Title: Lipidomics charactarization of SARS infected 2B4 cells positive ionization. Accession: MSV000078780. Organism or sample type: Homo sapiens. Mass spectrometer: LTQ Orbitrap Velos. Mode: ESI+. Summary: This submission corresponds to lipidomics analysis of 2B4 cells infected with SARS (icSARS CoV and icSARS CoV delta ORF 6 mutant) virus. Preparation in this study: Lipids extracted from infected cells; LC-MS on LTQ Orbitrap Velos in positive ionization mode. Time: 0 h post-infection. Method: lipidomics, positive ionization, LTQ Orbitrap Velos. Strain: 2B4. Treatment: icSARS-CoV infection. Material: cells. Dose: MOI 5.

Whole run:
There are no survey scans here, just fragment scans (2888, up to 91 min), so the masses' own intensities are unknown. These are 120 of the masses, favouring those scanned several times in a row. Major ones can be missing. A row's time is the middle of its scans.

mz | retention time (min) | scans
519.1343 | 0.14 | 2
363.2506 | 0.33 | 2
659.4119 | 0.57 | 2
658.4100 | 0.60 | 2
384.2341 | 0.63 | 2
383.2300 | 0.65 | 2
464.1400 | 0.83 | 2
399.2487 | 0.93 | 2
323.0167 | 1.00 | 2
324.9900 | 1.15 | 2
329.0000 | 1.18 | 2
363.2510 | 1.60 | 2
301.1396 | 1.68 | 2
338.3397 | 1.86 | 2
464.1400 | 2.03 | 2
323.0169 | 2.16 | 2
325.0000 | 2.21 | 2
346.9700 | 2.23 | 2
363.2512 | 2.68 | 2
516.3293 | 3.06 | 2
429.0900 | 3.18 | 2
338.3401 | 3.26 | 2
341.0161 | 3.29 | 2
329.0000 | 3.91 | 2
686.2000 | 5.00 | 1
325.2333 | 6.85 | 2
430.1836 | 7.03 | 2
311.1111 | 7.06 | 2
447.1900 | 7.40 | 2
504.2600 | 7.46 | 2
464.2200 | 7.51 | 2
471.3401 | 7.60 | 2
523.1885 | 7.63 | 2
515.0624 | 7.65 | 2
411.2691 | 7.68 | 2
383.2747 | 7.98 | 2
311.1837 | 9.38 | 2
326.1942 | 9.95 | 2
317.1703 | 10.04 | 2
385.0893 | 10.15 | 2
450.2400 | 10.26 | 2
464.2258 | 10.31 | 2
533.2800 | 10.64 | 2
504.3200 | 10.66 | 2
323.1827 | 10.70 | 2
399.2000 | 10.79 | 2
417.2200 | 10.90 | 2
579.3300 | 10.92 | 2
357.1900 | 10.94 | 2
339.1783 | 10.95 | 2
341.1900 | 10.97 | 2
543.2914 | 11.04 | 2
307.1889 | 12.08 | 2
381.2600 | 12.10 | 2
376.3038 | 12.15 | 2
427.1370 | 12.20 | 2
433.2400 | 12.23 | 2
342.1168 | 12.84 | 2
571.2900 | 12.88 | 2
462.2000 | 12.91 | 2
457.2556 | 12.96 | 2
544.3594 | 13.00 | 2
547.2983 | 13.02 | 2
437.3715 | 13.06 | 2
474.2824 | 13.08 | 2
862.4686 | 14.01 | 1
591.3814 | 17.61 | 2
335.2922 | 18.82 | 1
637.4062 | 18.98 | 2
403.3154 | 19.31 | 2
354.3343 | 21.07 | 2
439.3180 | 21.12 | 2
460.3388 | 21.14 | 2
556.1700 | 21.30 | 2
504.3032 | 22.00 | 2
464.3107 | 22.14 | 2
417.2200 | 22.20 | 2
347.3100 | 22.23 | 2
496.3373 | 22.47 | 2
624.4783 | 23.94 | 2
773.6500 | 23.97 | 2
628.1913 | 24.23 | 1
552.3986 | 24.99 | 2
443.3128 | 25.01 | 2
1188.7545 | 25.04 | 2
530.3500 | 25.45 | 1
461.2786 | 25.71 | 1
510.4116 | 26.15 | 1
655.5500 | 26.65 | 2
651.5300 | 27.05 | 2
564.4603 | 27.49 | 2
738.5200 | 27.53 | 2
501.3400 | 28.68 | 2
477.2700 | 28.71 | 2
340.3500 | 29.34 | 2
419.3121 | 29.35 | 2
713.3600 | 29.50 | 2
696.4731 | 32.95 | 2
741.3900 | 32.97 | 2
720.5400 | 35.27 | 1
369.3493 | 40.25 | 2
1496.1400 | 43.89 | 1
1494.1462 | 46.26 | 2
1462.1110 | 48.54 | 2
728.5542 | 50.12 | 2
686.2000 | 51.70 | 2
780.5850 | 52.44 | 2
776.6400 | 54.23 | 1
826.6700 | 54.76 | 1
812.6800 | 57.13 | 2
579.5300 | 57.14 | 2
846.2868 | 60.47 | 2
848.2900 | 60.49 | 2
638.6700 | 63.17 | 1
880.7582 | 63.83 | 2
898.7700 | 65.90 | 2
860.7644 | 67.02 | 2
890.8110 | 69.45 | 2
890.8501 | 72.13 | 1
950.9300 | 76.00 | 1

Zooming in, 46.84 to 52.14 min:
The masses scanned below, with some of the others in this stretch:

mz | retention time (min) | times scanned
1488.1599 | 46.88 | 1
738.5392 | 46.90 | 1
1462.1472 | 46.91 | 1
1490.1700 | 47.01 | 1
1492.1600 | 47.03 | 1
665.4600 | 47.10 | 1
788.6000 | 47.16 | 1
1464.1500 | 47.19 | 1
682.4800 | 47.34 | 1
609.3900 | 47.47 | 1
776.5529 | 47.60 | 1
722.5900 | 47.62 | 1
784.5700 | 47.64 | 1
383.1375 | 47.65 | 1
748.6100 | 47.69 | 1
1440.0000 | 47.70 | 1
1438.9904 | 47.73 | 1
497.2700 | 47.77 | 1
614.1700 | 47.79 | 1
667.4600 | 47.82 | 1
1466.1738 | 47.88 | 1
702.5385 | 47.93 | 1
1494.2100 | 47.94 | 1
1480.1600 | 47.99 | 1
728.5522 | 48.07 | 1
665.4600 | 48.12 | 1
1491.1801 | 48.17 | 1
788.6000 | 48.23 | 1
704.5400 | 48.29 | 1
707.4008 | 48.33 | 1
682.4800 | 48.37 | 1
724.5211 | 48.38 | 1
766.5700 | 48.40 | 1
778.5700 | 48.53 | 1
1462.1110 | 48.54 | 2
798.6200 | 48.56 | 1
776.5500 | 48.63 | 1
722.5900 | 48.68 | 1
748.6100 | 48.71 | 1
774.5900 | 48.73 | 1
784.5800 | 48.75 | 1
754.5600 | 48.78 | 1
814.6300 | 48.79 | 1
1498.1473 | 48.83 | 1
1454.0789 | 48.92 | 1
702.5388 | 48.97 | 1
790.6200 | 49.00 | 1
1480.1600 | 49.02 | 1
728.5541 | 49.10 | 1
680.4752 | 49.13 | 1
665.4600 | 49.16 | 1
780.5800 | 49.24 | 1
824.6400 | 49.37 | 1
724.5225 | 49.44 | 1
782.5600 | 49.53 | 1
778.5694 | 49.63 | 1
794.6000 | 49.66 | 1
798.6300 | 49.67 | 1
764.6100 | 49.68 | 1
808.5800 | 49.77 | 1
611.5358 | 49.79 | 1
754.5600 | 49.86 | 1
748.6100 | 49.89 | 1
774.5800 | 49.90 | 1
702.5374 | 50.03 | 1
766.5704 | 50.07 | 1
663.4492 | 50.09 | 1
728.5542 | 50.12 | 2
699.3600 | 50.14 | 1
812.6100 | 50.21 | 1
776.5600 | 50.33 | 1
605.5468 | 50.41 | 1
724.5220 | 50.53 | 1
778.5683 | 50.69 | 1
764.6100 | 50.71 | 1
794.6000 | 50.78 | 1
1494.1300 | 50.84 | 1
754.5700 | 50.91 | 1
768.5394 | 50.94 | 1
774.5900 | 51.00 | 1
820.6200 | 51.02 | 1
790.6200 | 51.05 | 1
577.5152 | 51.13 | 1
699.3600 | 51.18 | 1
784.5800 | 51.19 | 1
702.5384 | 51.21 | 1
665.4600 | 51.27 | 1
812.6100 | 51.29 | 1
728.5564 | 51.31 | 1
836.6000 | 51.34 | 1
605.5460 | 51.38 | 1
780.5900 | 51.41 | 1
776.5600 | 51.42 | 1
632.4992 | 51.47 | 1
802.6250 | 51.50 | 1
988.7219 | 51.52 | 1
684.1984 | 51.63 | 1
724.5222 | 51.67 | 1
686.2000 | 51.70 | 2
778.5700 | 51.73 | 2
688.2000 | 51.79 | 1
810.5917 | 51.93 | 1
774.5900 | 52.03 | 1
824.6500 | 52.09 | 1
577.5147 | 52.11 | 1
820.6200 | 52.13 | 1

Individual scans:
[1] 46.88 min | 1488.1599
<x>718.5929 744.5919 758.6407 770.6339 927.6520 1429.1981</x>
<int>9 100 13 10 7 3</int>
Tentative composition C84H165N2O14P2+. Another ion of the same compound would help confirm this. Much of the strong signal is not assigned to this ion.

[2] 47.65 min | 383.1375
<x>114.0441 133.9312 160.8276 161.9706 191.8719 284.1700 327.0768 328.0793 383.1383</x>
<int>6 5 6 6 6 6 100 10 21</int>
Tentatively (2-tert-butylphenyl) diphenyl phosphate, CC(C)(C)c1ccccc1OP(=O)(Oc1ccccc1)Oc1ccccc1 (C22H23O4P, [M+H]+).
Ranked candidates for C22H23O4P [M+H]+:
- (2-tert-butylphenyl) diphenyl phosphate, CC(C)(C)c1ccccc1OP(=O)(Oc1ccccc1)Oc1ccccc1 (57%)
- none of these (43%)
Fragment ions:
- 327.0768 C18H16O4P+ (C4H8 lost)
- 383.1383 C22H24O4P+ precursor

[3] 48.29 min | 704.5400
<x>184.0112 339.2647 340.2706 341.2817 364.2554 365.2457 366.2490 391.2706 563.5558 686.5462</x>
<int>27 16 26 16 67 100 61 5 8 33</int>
Tentative composition C42H74NO7+. This scan alone may not settle the call.

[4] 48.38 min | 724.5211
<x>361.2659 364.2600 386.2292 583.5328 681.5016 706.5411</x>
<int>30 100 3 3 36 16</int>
Likely formula C41H74NO7P ([M+H]+, ion C41H75NO7P+). Class: Glycerophospholipids. This scan alone may not settle the call.
Fragment ions:
- 364.2600 C18H39NO4P+

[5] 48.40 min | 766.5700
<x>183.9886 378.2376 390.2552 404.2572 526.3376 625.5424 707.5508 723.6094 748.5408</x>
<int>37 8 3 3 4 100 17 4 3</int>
Tentative composition C44H81NO7P+. Class: Glycerophospholipids.
Fragment ions:
- 378.2376 C18H37NO5P+

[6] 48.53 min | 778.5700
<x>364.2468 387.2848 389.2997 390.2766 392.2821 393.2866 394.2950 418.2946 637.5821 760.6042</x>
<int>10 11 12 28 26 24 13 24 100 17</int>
Tentative composition C45H81NO7P+.
Fragment ions:
- 364.2468 C21H34NO4+
- 390.2766 C27H36NO+
- 393.2866 C23H39NO4+•
- 418.2946 C25H40NO4+

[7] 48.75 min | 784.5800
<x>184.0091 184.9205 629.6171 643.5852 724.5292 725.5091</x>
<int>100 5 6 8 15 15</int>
The ion is C44H83NO8P+.

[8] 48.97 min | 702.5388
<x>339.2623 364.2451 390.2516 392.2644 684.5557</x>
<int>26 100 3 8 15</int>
The ion is C39H77NO7P+. Class: Glycerophospholipids. This scan alone may not settle the call.
Fragment ions:
- 364.2451 C21H34NO4+

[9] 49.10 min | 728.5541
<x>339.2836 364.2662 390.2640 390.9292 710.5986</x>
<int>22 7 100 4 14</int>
Tentative composition C41H79NO7P+. This scan alone may not settle the call.

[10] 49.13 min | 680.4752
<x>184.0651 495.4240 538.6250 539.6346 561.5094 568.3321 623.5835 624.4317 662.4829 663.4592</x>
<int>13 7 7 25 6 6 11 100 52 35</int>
Tentative composition C42H67NO4P+. Another ion of the same compound would help confirm this.

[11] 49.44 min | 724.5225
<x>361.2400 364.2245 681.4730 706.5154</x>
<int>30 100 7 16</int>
Tentative composition C41H75NO7P+. Class: Glycerophospholipids. This scan alone may not settle the call.
Fragment ions:
- 364.2245 C24H30NO2+
- 706.5154 C41H73NO6P+ (H2O lost)

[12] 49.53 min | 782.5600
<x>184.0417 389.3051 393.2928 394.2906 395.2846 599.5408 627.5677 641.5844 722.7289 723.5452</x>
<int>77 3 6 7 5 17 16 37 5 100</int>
Tentative composition C42H82NNaO8P+. This scan alone may not settle the call.
Fragment ions:
- 394.2906 C21H41NNaO4+

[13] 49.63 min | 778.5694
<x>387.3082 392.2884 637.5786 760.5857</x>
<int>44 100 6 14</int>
Tentative composition C45H81NO7P+. This scan alone may not settle the call.

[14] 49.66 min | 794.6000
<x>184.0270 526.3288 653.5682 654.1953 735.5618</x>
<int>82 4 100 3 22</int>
Tentative composition C46H85NO7P+. This scan alone may not settle the call.

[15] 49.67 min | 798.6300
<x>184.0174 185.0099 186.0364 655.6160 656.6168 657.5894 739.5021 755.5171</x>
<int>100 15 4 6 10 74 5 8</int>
Tentative composition C46H89NO7P+. This scan alone may not settle the call.

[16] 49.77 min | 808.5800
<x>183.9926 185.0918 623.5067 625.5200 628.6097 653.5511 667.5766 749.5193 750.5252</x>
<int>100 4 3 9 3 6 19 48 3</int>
Tentative composition C46H83NO8P+. This scan alone may not settle the call.

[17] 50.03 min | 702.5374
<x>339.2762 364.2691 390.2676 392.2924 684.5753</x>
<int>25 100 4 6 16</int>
Tentative composition C39H77NO7P+.

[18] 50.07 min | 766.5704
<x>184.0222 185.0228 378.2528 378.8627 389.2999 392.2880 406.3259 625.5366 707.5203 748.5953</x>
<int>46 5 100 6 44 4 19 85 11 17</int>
Tentative composition C44H81NO7P+.

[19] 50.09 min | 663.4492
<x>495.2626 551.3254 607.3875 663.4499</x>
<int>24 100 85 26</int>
Tentatively Tris(2,4-di-tert-butylphenyl)phosphate, CC(C)(C)c1ccc(OP(=O)(Oc2ccc(C(C)(C)C)cc2C(C)(C)C)Oc2ccc(C(C)(C)C)cc2C(C)(C)C)c(C(C)(C)C)c1 (C42H63O4P, [M+H]+). Class: Organic phosphoric acids and derivatives.
Ranked candidates for C42H63O4P [M+H]+:
- Tris(2,4-di-tert-butylphenyl)phosphate, CC(C)(C)c1ccc(OP(=O)(Oc2ccc(C(C)(C)C)cc2C(C)(C)C)Oc2ccc(C(C)(C)C)cc2C(C)(C)C)c(C(C)(C)C)c1 (50%)
- none of these (50%)
Fragment ions:
- 495.2626 C30H40O4P+ (C12H24 lost)
- 551.3254 C34H48O4P+ (C8H16 lost)
- 607.3875 C38H56O4P+ (C4H8 lost)
- 663.4499 C42H64O4P+ precursor

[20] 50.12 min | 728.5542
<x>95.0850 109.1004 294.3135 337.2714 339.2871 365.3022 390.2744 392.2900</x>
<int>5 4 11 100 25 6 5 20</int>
The ion is C41H79NO7P+. Class: Glycerophospholipids.
Fragment ions:
- 95.0850 C7H11+
- 294.3135 C20H40N+
- 337.2714 C21H37O3+
- 339.2871 C21H39O3+
- 365.3022 C23H41O3+
- 390.2744 C20H41NO4P+
- 392.2900 C20H43NO4P+

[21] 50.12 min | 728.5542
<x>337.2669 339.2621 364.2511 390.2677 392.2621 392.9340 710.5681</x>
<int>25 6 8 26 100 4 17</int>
Tentative composition C41H79NO7P+.

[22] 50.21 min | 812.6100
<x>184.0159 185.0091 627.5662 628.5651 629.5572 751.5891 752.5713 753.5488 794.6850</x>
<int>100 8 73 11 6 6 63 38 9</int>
Tentative composition C46H87NO8P+. This scan alone may not settle the call.

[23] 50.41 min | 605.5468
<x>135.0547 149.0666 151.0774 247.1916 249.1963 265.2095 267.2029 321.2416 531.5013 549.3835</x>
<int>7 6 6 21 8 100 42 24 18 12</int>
Tentative composition C39H73O4+. This scan alone may not settle the call.

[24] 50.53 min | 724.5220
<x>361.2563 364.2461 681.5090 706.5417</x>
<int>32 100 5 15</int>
Tentative composition C41H75NO7P+. Class: Glycerophospholipids. This scan alone may not settle the call.
Fragment ions:
- 364.2461 C21H34NO4+

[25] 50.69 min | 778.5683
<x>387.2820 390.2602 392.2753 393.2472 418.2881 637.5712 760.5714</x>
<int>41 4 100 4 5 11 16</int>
Tentative composition C45H81NO7P+. This scan alone may not settle the call.

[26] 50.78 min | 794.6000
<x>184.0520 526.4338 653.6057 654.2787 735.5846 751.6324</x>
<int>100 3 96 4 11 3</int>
Tentatively the lipid PC 38:3 (C46H86NO8P, [M+H-H2O]+).

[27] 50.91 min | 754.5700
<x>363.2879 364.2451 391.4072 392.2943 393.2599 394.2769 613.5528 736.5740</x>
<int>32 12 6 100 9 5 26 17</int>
Likely formula C43H80NO7P ([M+H]+, ion C43H81NO7P+). Class: Glycerophospholipids.
Fragment ions:
- 363.2879 C23H39O3+
- 364.2451 C21H34NO4+
- 392.2943 C27H38NO+
- 613.5528 C41H73O3+ (C2H8NO4P lost)

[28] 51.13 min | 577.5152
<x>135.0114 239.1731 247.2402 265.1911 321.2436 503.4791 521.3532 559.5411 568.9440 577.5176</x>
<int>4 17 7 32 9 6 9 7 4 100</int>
Tentative composition C37H69O4+. This scan alone may not settle the call.

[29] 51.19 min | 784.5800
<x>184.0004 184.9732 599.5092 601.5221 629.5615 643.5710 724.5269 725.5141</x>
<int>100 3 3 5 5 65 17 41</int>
Tentative composition C44H83NO8P+.

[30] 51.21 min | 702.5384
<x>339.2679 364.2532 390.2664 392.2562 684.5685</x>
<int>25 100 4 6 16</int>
Tentative composition C39H77NO7P+.

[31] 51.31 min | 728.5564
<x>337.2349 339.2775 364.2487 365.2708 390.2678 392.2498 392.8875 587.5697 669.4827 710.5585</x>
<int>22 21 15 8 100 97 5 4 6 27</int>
Tentative composition C41H79NO7P+. This scan alone may not settle the call.

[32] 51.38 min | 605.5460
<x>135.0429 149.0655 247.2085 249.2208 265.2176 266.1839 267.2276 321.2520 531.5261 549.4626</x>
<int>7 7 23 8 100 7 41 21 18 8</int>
Tentative composition C39H73O4+.

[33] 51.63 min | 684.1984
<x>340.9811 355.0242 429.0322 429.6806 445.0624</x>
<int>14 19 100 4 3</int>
Likely siloxane background ion. This scan alone may not settle the call.

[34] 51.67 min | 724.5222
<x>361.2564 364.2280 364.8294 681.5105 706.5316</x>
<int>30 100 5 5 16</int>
Tentative composition C41H75NO7P+. This scan alone may not settle the call.

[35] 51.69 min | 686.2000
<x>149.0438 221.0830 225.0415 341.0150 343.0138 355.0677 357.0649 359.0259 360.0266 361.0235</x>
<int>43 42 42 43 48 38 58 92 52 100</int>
Likely siloxane background ion.

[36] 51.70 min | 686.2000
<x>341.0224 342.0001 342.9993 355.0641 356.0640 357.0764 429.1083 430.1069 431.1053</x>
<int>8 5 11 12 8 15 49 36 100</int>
Likely siloxane background ion. This scan alone may not settle the call.

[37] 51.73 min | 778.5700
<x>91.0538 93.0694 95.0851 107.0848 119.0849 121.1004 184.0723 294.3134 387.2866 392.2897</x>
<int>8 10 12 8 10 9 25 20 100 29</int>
The ion is C45H81NO7P+. Class: Glycerophospholipids.
Fragment ions:
- 91.0538 C7H7+
- 93.0694 C7H9+
- 95.0851 C7H11+
- 107.0848 C8H11+
- 119.0849 C9H11+
- 121.1004 C9H13+
- 184.0723 C5H15NO4P+
- 294.3134 C20H40N+
- 387.2866 C25H39O3+
- 392.2897 C20H43NO4P+

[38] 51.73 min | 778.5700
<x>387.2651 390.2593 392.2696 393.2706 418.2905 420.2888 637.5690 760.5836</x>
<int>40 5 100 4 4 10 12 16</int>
The ion is C45H81NO7P+. Class: Glycerophospholipids. This scan alone may not settle the call.
Fragment ions:
- 420.2888 C28H38NO2+

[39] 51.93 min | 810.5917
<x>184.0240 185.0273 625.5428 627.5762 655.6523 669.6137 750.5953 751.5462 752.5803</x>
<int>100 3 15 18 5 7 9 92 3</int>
Tentatively the lipid PC 38:4 (C46H84NO8P, [M+H]+). This scan alone may not settle the call.
Fragment ions:
- 184.0240 C7H6NO5+
- 669.6137 C45H81O3+ (CH4NO5P lost)
- 751.5462 C43H78NO7P+•

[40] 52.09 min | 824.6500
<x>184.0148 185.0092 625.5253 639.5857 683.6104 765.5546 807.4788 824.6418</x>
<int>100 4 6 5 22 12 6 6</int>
Tentatively the lipid PC 40:2 (C48H92NO8P, [M+H-H2O]+).
Fragment ions:
- 184.0148 C7H7NO3P+
- 824.6418 C48H91NO7P+ precursor

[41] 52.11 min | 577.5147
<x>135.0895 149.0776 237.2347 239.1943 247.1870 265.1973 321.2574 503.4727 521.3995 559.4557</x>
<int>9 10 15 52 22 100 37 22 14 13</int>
The ion is C37H69O4+. This scan alone may not settle the call.

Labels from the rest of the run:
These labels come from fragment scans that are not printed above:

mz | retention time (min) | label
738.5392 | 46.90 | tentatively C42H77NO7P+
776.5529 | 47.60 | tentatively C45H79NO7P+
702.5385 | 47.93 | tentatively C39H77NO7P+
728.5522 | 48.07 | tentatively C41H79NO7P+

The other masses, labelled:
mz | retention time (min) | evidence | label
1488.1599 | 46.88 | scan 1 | tentatively C84H165N2O14P2+ (the spectrum may be mixed)
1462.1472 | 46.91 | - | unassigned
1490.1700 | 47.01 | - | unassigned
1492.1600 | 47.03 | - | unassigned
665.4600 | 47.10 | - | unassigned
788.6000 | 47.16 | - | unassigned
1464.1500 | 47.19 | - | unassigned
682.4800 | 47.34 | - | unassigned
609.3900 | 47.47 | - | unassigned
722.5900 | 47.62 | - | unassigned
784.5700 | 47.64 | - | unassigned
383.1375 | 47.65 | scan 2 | tentatively (2-tert-butylphenyl) diphenyl phosphate, C22H23O4P [M+H]+, usually a lab contaminant
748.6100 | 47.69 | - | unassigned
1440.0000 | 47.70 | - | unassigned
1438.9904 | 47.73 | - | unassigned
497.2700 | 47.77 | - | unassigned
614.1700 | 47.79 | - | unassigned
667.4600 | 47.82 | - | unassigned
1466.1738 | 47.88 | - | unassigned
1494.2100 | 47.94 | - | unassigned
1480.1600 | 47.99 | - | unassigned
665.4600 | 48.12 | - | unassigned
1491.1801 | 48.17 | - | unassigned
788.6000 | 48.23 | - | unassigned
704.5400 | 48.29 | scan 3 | tentatively C42H74NO7+
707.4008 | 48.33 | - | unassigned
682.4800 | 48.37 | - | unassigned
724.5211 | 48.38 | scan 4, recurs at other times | probably C41H74NO7P [M+H]+ (perhaps background, or a peak's tail)
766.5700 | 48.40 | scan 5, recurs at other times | tentatively C44H81NO7P+ (perhaps background, or a peak's tail)
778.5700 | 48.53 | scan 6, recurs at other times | tentatively C45H81NO7P+ (perhaps background, or a peak's tail)
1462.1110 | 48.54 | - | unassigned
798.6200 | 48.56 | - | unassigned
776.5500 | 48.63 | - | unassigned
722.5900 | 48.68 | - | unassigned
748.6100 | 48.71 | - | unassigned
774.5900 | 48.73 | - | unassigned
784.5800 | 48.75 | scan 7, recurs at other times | probably C44H83NO8P+ (perhaps background, or a peak's tail)
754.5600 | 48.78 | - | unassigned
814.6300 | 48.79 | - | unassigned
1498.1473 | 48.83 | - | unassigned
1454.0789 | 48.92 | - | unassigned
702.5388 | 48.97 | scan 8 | probably C39H77NO7P+
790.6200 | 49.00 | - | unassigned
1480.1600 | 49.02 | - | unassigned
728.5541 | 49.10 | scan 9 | tentatively C41H79NO7P+
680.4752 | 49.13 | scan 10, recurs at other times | tentatively C42H67NO4P+ (perhaps background, or a peak's tail)
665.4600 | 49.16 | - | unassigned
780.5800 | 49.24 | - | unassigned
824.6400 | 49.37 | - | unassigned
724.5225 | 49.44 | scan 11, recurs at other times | tentatively C41H75NO7P+ (perhaps background, or a peak's tail)
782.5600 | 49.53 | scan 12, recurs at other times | tentatively C42H82NNaO8P+ (perhaps background, or a peak's tail)
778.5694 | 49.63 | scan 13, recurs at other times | tentatively C45H81NO7P+ (perhaps background, or a peak's tail)
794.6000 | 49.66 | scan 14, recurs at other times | tentatively C46H85NO7P+ (perhaps background, or a peak's tail)
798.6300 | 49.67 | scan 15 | tentatively C46H89NO7P+
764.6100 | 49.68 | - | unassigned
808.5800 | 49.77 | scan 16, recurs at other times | tentatively C46H83NO8P+ (perhaps background, or a peak's tail)
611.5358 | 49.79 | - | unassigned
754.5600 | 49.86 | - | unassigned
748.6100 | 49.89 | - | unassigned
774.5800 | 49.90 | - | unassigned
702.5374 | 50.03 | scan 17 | tentatively C39H77NO7P+
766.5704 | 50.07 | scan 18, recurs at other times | tentatively C44H81NO7P+ (perhaps background, or a peak's tail)
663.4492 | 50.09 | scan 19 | tentatively Tris(2,4-di-tert-butylphenyl)phosphate, C42H63O4P [M+H]+, usually a lab contaminant
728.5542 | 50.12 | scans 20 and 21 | C41H79NO7P+
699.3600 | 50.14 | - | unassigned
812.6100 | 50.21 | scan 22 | tentatively C46H87NO8P+
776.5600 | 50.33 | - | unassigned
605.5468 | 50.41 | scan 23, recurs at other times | tentatively C39H73O4+ (perhaps background, or a peak's tail)
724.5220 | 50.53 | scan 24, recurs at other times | tentatively C41H75NO7P+ (perhaps background, or a peak's tail)
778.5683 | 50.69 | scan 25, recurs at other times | tentatively C45H81NO7P+ (perhaps background, or a peak's tail)
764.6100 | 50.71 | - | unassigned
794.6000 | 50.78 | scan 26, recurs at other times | tentatively PC 38:3, C46H86NO8P [M+H-H2O]+ (perhaps background, or a peak's tail)
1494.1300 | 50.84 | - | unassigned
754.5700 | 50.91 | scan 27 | probably C43H80NO7P [M+H]+
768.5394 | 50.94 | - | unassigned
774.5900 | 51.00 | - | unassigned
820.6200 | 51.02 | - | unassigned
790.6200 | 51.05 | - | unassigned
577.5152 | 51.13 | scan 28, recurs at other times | tentatively C37H69O4+ (perhaps background, or a peak's tail)
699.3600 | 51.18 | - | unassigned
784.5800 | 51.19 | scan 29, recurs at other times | tentatively C44H83NO8P+ (perhaps background, or a peak's tail)
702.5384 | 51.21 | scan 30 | tentatively C39H77NO7P+
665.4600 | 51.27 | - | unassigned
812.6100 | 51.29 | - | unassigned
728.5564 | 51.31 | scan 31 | tentatively C41H79NO7P+
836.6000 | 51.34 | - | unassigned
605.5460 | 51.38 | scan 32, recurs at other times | tentatively C39H73O4+ (perhaps background, or a peak's tail)
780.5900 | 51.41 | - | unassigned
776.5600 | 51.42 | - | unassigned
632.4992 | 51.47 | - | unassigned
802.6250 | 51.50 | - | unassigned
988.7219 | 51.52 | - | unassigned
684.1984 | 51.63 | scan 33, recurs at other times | probably a siloxane background ion (perhaps background, or a peak's tail)
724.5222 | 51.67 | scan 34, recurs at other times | tentatively C41H75NO7P+ (perhaps background, or a peak's tail)
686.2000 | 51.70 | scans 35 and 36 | probably a siloxane background ion
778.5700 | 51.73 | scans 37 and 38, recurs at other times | C45H81NO7P+ (perhaps background, or a peak's tail)
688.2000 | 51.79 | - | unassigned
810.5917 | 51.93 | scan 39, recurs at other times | tentatively PC 38:4, C46H84NO8P [M+H]+ (perhaps background, or a peak's tail)
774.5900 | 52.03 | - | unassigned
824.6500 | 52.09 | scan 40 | tentatively PC 40:2, C48H92NO8P [M+H-H2O]+
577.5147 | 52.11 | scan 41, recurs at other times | probably C37H69O4+ (perhaps background, or a peak's tail)
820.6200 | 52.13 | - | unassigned